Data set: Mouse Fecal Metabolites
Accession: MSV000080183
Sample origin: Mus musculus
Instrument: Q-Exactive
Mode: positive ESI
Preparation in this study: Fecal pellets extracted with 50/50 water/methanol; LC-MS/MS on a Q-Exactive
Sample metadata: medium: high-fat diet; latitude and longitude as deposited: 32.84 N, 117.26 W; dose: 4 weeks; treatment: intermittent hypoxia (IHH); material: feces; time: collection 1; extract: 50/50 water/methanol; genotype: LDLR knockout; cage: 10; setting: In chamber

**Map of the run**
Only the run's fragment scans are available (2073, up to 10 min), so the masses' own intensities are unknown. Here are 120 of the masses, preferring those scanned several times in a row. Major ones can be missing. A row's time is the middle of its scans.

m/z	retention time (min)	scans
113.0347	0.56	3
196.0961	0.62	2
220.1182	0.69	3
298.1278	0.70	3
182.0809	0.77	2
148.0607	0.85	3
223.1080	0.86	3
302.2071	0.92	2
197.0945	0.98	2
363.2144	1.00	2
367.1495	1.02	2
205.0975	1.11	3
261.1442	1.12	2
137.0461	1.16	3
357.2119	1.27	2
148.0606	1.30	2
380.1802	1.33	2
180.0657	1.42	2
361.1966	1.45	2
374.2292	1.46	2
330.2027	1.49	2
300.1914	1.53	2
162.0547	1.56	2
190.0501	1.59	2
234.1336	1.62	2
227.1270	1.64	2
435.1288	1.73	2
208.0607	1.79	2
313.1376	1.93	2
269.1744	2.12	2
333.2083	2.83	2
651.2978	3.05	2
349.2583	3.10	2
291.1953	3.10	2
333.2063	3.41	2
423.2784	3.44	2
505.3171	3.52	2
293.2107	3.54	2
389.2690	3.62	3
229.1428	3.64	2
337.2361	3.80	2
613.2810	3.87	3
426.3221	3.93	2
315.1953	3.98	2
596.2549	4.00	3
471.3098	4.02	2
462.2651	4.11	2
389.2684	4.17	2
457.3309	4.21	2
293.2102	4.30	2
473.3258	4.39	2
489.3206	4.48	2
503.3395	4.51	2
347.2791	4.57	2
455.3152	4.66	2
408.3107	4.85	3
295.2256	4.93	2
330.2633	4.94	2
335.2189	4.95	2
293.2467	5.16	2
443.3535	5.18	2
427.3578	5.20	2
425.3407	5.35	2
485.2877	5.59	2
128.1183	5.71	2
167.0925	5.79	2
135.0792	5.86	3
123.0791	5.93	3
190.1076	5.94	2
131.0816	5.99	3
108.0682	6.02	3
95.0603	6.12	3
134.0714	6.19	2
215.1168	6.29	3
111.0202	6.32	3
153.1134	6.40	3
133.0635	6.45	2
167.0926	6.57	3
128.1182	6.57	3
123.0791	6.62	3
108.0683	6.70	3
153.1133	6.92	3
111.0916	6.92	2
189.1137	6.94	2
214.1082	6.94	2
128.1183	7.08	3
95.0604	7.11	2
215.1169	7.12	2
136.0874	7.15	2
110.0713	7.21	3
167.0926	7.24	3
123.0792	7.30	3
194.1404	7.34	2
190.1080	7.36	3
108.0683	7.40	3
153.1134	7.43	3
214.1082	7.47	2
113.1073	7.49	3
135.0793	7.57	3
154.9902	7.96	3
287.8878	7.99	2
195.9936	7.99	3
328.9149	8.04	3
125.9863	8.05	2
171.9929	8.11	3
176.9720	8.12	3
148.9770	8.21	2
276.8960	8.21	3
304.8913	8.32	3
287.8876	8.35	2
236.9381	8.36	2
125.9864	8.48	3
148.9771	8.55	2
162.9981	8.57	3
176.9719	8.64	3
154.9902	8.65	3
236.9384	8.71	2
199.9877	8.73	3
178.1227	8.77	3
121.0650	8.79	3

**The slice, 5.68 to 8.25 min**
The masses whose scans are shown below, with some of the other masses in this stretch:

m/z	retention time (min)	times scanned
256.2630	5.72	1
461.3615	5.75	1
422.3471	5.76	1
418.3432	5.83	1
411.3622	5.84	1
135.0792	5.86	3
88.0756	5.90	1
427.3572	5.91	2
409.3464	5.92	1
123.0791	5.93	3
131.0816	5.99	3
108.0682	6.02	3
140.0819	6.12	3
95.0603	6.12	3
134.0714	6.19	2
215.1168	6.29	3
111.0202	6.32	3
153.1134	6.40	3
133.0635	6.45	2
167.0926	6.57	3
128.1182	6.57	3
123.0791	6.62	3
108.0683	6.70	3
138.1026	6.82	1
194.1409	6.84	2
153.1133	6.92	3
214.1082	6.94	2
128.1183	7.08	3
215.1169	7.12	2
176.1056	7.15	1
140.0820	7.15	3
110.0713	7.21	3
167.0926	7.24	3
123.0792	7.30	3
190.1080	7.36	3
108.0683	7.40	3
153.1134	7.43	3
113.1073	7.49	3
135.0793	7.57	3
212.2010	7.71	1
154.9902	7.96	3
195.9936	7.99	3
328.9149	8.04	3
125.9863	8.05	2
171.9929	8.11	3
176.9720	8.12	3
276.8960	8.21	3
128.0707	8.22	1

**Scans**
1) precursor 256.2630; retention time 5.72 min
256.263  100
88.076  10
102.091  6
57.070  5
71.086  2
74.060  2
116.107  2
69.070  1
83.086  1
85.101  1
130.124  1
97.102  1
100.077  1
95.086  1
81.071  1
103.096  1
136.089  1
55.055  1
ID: [M+H]+, C16H33NO, CCCCCCCCCCCCCCCC(N)=O, Palmitamide [level 2] Chain isomers are possible. Compound class: Lipids and lipid-like molecules / Fatty Acyls.
Peak assignments: 55.055 C4H7+ | 57.070 C4H9+ | 69.070 C5H9+ | 71.086 C5H11+ | 74.060 C3H8NO+ | 81.071 C6H9+ | 83.086 C6H11+ | 85.101 C6H13+ | 88.076 C4H10NO+ | 95.086 C7H11+ | 97.102 C7H13+ | 100.077 C5H10NO+ | 102.091 C5H12NO+ | 116.107 C6H14NO+ | 256.263 precursor

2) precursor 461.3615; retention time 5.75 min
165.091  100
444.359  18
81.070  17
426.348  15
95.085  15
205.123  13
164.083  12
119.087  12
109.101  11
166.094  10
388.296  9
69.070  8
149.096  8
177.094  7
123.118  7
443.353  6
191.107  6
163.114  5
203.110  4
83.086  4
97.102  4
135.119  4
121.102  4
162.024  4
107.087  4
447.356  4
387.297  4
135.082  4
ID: Ion C29H49O4+, likely [M+H]+ of C29H48O4; structure open. Class: Prenol lipids.
Candidates for C29H48O4 [M+H]+, with the chance of each: 0.43 13'-carboxy-alpha-tocopherol, Cc1c(C)c2c(c(C)c1O)CCC(C)(CCCC(C)CCCC(C)CCCC(C)C(=O)O)O2 | 0.57 not listed
Peak assignments: 69.070 C5H9+ | 81.070 C6H9+ | 83.086 C6H11+ | 95.085 C7H11+ | 97.102 C7H13+ | 107.087 C8H11+ | 109.101 C8H13+ | 119.087 C9H11+ | 149.096 C10H13O+ | 165.091 C10H13O2+ | 191.107 C12H15O2+ | 205.123 C13H17O2+ | 443.353 C29H47O3+ (H2O lost)

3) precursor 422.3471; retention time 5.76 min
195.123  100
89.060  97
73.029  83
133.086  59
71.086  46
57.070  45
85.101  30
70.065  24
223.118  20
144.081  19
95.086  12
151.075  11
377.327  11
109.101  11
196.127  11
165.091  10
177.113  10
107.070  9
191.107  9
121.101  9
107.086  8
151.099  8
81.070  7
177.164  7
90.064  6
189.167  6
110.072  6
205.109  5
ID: Composition C22H48NO6+; not identified further. Class: Carboxylic acids and derivatives.
Peak assignments: 57.070 C4H9+ | 71.086 C5H11+ | 73.029 C3H5O2+ | 81.070 C6H9+ | 85.101 C6H13+ | 95.086 C7H11+ | 107.070 C4H11O3+ | 107.086 C8H11+ | 109.101 C8H13+ | 151.075 C9H11O2+ | 165.091 C10H13O2+ | 177.164 C13H21+ | 191.107 C12H15O2+ | 195.123 C8H19O5+ | 205.109 C9H17O5+ | 223.118 C9H19O6+ | 377.327 C21H45O5+ (CH3NO lost)

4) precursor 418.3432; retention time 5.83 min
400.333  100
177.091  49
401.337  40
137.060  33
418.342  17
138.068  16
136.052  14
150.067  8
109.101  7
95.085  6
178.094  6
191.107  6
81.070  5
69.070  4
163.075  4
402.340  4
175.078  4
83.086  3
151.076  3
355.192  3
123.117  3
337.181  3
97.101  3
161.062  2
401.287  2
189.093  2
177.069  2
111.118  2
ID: Formula only (level 4): C25H43N3O2, [M+H]+.
Peak assignments: 69.070 C5H9+ | 81.070 C6H9+ | 95.085 C7H11+ | 109.101 C8H13+ | 137.060 C8H9O2+ | 163.075 C10H11O2+ | 177.091 C11H13O2+ | 191.107 C12H15O2+ | 400.333 C25H42N3O+ (H2O lost) | 418.342 precursor

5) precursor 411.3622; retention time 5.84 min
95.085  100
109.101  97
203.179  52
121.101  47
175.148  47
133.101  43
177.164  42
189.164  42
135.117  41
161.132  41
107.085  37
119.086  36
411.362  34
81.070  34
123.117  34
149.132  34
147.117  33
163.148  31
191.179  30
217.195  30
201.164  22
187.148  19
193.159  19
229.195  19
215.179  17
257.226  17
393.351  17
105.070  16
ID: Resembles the [M+H-H2O]+ spectrum of Beta-Boswellic acid (CC1CCC2(C)CCC3(C)C(=CCC4C5(C)CCC(O)C(C)(C(=O)O)C5CCC43C)C2C1C, m/z 439.3571); the precursor differs by -CO. Ion formula C29H47O+. The link is tentative.
Peak assignments: 81.070 C6H9+ | 95.085 C7H11+ | 105.070 C8H9+ | 107.085 C8H11+ | 109.101 C8H13+ | 119.086 C9H11+ | 123.117 C9H15+ | 133.101 C10H13+ | 135.117 C10H15+ | 147.117 C11H15+ | 149.132 C11H17+ | 161.132 C12H17+ | 163.148 C12H19+ | 175.148 C13H19+ | 177.164 C13H21+ | 187.148 C14H19+ | 189.164 C14H21+ | 191.179 C14H23+ | 193.159 C13H21O+ | 201.164 C15H21+ | 203.179 C15H23+ | 215.179 C16H23+ | 217.195 C16H25+ | 411.362 precursor

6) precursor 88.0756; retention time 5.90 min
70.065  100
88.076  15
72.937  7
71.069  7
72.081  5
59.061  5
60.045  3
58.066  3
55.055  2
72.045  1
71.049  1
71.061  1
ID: Ion C4H10NO+, likely [M+H]+ of C4H9NO; structure open.
Candidates for C4H9NO [M+H]+, with the chance of each: 0.13 4-Aminobutanal, NCCCC=O | 0.87 not listed
Peak assignments: 70.065 C4H8N+ (H2O lost) | 88.076 precursor

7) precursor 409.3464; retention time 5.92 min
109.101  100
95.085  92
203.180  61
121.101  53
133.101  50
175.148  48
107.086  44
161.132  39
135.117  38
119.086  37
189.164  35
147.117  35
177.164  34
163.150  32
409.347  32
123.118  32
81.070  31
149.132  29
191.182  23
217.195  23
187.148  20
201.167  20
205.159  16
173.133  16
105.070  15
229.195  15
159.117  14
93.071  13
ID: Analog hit: Beta-Boswellic acid | CC1CCC2(C)CCC3(C)C(=CCC4C5(C)CCC(O)C(C)(C(=O)O)C5CCC43C)C2C1C | [M+H-H2O]+ | delta -30.0106 | -CH2O. Ion formula C29H45O+.
Peak assignments: 81.070 C6H9+ | 93.071 C7H9+ | 95.085 C7H11+ | 105.070 C8H9+ | 107.086 C8H11+ | 109.101 C8H13+ | 119.086 C9H11+ | 133.101 C10H13+ | 135.117 C10H15+ | 147.117 C11H15+ | 149.132 C11H17+ | 159.117 C12H15+ | 161.132 C12H17+ | 173.133 C13H17+ | 175.148 C13H19+ | 177.164 C13H21+ | 187.148 C14H19+ | 189.164 C14H21+ | 203.180 C15H23+ | 205.159 C14H21O+ | 217.195 C16H25+ | 409.347 precursor

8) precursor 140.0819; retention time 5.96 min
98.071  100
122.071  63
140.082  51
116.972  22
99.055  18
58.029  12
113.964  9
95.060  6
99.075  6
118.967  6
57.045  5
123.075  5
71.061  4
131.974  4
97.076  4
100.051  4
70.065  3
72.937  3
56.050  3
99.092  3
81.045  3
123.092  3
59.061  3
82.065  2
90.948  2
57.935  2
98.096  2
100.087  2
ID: Ion C6H10N3O+, likely [M+H]+ of C6H9N3O; structure open.
Peak assignments: 57.045 C2H5N2+ (C4H5NO lost) | 58.029 C2H4NO+ (C4H6N2 lost) | 71.061 C3H7N2+ (C3H3NO lost) | 95.060 C5H7N2+ (CH3NO lost) | 98.071 C4H8N3+ (C2H2O lost) | 99.055 C4H7N2O+ (C2H3N lost) | 122.071 C6H8N3+ (H2O lost) | 140.082 precursor

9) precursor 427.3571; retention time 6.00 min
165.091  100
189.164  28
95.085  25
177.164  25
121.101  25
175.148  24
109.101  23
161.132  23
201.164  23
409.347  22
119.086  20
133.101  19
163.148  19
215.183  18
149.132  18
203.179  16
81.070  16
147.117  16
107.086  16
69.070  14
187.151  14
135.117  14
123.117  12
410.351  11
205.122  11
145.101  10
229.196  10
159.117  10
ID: Ion formula probably C29H47O2+.
Candidates for C29H46O2 [M+H]+, with the chance of each: 0.42 CC(C)=CCCC(C)=CCCC(C)CCCC1(C)CCc2c(C)c(O)c(C)c(C)c2O1 | 0.04 CC(C)=CCCC(C)=CCCC(C)=CCCC(C)CCc1c(C)c(O)c(C)c(C)c1O | 0.04 CC(=O)C1CCC2(C)C1CCC1(C)C2CCC2C3(C)CCC(=O)C(C)(C)C3CCC21C | 0.50 not listed
Peak assignments: 69.070 C5H9+ | 81.070 C6H9+ | 95.085 C7H11+ | 107.086 C8H11+ | 109.101 C8H13+ | 119.086 C9H11+ | 123.117 C9H15+ | 133.101 C10H13+ | 135.117 C10H15+ | 145.101 C11H13+ | 147.117 C11H15+ | 149.132 C11H17+ | 159.117 C12H15+ | 161.132 C12H17+ | 163.148 C12H19+ | 165.091 C10H13O2+ | 175.148 C13H19+ | 177.164 C13H21+ | 189.164 C14H21+ | 201.164 C15H21+ | 203.179 C15H23+ | 205.122 C13H17O2+ | 229.196 C17H25+ | 409.347 C29H45O+ (H2O lost)

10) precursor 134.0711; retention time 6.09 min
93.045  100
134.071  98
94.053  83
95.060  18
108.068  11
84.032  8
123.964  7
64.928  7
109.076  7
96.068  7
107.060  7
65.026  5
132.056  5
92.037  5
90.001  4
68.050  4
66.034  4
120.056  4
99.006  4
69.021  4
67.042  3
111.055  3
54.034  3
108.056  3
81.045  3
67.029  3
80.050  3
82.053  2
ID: Composition C7H8N3+; not identified further.
Peak assignments: 66.034 C4H4N+ (C3H4N2 lost) | 68.050 C4H6N+ (C3H2N2 lost) | 93.045 C5H5N2+ (C2H3N lost) | 95.060 C5H7N2+ (C2HN lost) | 107.060 C6H7N2+ (HCN lost) | 134.071 precursor

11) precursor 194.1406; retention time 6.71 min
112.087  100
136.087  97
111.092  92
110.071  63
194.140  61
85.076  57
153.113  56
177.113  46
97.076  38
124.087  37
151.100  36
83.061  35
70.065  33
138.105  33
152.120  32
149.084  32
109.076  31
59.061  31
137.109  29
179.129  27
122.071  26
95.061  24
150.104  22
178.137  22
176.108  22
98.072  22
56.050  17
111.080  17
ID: Composition C9H16N5+; not identified further.
Peak assignments: 56.050 C3H6N+ | 59.061 C2H7N2+ | 70.065 C4H8N+ | 83.061 C4H7N2+ | 85.076 C4H9N2+ | 95.061 C5H7N2+ (C4H9N3 lost) | 97.076 C5H9N2+ (C4H7N3 lost) | 98.072 C4H8N3+ (C5H8N2 lost) | 109.076 C6H9N2+ (C3H7N3 lost) | 110.071 C5H8N3+ (C4H8N2 lost) | 111.092 C6H11N2+ (C3H5N3 lost) | 112.087 C5H10N3+ (C4H6N2 lost) | 122.071 C6H8N3+ (C3H8N2 lost) | 124.087 C6H10N3+ (C3H6N2 lost) | 136.087 C7H10N3+ (C2H6N2 lost) | 153.113 C7H13N4+ (C2H3N lost) | 194.140 precursor

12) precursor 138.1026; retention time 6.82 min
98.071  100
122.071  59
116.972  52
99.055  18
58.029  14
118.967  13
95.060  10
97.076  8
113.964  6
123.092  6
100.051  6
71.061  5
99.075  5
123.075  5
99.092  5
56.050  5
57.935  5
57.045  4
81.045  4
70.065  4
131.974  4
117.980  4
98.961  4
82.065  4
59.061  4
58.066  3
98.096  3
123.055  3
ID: Composition C7H12N3+; not identified further.
Peak assignments: 56.050 C3H6N+ (C4H6N2 lost) | 57.045 C2H5N2+ (C5H7N lost) | 70.065 C4H8N+ (C3H4N2 lost) | 71.061 C3H7N2+ (C4H5N lost) | 81.045 C4H5N2+ (C3H7N lost) | 95.060 C5H7N2+ (C2H5N lost) | 97.076 C5H9N2+ (C2H3N lost) | 98.071 C4H8N3+ (C3H4 lost) | 99.092 C5H11N2+ (C2HN lost) | 122.071 C6H8N3+ (CH4 lost)

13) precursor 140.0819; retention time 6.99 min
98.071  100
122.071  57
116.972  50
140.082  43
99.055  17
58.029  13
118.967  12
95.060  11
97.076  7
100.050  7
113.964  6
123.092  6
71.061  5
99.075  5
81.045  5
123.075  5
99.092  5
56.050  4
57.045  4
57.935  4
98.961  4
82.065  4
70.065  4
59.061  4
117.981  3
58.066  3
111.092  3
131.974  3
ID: Ion C6H10N3O+, likely [M+H]+ of C6H9N3O; structure open. Class: Organonitrogen compounds.
Candidates, with the chance of each: 0.07 N-(1-methylpyrazol-4-yl)acetamide, CC(=O)Nc1cnn(C)c1 as [M+H]+ | 0.04 N-(3-methyl-1H-imidazol-3-ium-5-yl)acetamide, CC(=O)Nc1c[n+](C)c[nH]1 as [M+H]+ | 0.89 not listed
Peak assignments: 56.050 C3H6N+ (C3H4N2O lost) | 57.045 C2H5N2+ (C4H5NO lost) | 58.029 C2H4NO+ (C4H6N2 lost) | 71.061 C3H7N2+ (C3H3NO lost) | 81.045 C4H5N2+ (C2H5NO lost) | 95.060 C5H7N2+ (CH3NO lost) | 97.076 C5H9N2+ (HNCO lost) | 98.071 C4H8N3+ (C2H2O lost) | 99.055 C4H7N2O+ (C2H3N lost) | 100.050 C3H6N3O+ (C3H4 lost) | 122.071 C6H8N3+ (H2O lost) | 140.082 precursor

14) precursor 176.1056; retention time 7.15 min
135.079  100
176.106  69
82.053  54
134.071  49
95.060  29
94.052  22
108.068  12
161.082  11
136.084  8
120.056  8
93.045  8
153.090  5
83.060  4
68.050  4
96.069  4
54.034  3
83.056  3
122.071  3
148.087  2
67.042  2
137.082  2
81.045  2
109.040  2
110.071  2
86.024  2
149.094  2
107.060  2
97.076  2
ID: Composition C9H15NNaO+; not identified further. This ion alone may not settle the call.

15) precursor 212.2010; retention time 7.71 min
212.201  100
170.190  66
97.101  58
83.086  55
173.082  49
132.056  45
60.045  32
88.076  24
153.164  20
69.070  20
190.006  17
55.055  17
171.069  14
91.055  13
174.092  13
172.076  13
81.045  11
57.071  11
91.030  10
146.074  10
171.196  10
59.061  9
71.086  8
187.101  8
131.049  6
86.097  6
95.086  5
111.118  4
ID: Composition C13H26NO+; not identified further.
Peak assignments: 55.055 C4H7+ | 57.071 C4H9+ | 60.045 C2H6NO+ | 69.070 C5H9+ | 71.086 C5H11+ | 83.086 C6H11+ | 86.097 C5H12N+ | 88.076 C4H10NO+ | 91.055 C7H7+ | 95.086 C7H11+ | 97.101 C7H13+ | 111.118 C8H15+ | 153.164 C11H21+ (C2H5NO lost) | 170.190 C11H24N+ (C2H2O lost) | 212.201 precursor

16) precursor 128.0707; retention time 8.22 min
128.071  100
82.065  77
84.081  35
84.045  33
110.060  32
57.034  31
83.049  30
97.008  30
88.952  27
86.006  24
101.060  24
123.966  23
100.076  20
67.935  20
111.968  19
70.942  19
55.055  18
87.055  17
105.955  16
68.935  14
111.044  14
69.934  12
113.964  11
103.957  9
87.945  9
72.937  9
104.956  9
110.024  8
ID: Composition C6H10NO2+; not identified further.
Peak assignments: 55.055 C4H7+ (C2H3NO2 lost) | 57.034 C3H5O+ (C3H5NO lost) | 82.065 C5H8N+ (CH2O2 lost) | 83.049 C5H7O+ (CH3NO lost) | 84.045 C4H6NO+ (C2H4O lost) | 84.081 C5H10N+ (CO2 lost) | 100.076 C5H10NO+ (CO lost) | 101.060 C5H9O2+ (HCN lost) | 110.060 C6H8NO+ (H2O lost) | 111.044 C6H7O2+ (NH3 lost) | 128.071 precursor

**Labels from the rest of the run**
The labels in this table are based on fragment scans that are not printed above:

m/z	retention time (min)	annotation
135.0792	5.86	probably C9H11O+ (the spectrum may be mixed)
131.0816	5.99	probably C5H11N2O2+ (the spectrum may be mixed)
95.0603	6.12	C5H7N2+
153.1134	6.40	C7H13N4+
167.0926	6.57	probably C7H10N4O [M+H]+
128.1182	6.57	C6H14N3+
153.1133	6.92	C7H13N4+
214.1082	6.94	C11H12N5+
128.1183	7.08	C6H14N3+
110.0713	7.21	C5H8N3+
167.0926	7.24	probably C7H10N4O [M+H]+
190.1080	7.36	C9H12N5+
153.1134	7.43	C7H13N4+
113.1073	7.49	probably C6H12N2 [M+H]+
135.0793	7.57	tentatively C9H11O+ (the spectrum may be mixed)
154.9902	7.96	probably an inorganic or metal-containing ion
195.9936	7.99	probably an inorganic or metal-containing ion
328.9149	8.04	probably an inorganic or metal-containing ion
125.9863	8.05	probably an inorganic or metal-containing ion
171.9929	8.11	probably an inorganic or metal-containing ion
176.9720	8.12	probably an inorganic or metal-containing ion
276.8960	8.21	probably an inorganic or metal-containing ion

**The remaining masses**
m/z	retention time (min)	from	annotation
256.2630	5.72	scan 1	putatively Palmitamide or an isomer, C16H33NO [M+H]+, usually a lab contaminant
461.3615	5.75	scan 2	probably C29H48O4 [M+H]+
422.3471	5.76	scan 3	C22H48NO6+
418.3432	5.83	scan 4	probably C25H43N3O2 [M+H]+
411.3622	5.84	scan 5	C29H47O+
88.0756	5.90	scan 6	probably C4H9NO [M+H]+
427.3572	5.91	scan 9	tentatively C29H47O2+
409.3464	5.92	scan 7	C29H45O+
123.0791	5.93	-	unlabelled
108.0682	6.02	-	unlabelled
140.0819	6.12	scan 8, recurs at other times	probably C6H9N3O [M+H]+ (perhaps background, or a peak's tail)
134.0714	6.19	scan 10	C7H8N3+
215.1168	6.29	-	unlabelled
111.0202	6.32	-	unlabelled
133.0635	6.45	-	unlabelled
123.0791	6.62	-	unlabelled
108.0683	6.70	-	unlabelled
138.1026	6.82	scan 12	C7H12N3+
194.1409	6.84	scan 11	C9H16N5+
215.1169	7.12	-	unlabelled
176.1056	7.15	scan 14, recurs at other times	probably C9H15NNaO+ (perhaps background, or a peak's tail)
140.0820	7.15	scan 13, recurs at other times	probably C6H9N3O [M+H]+ (perhaps background, or a peak's tail)
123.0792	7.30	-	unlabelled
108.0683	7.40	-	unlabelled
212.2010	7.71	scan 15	C13H26NO+
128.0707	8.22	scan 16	C6H10NO2+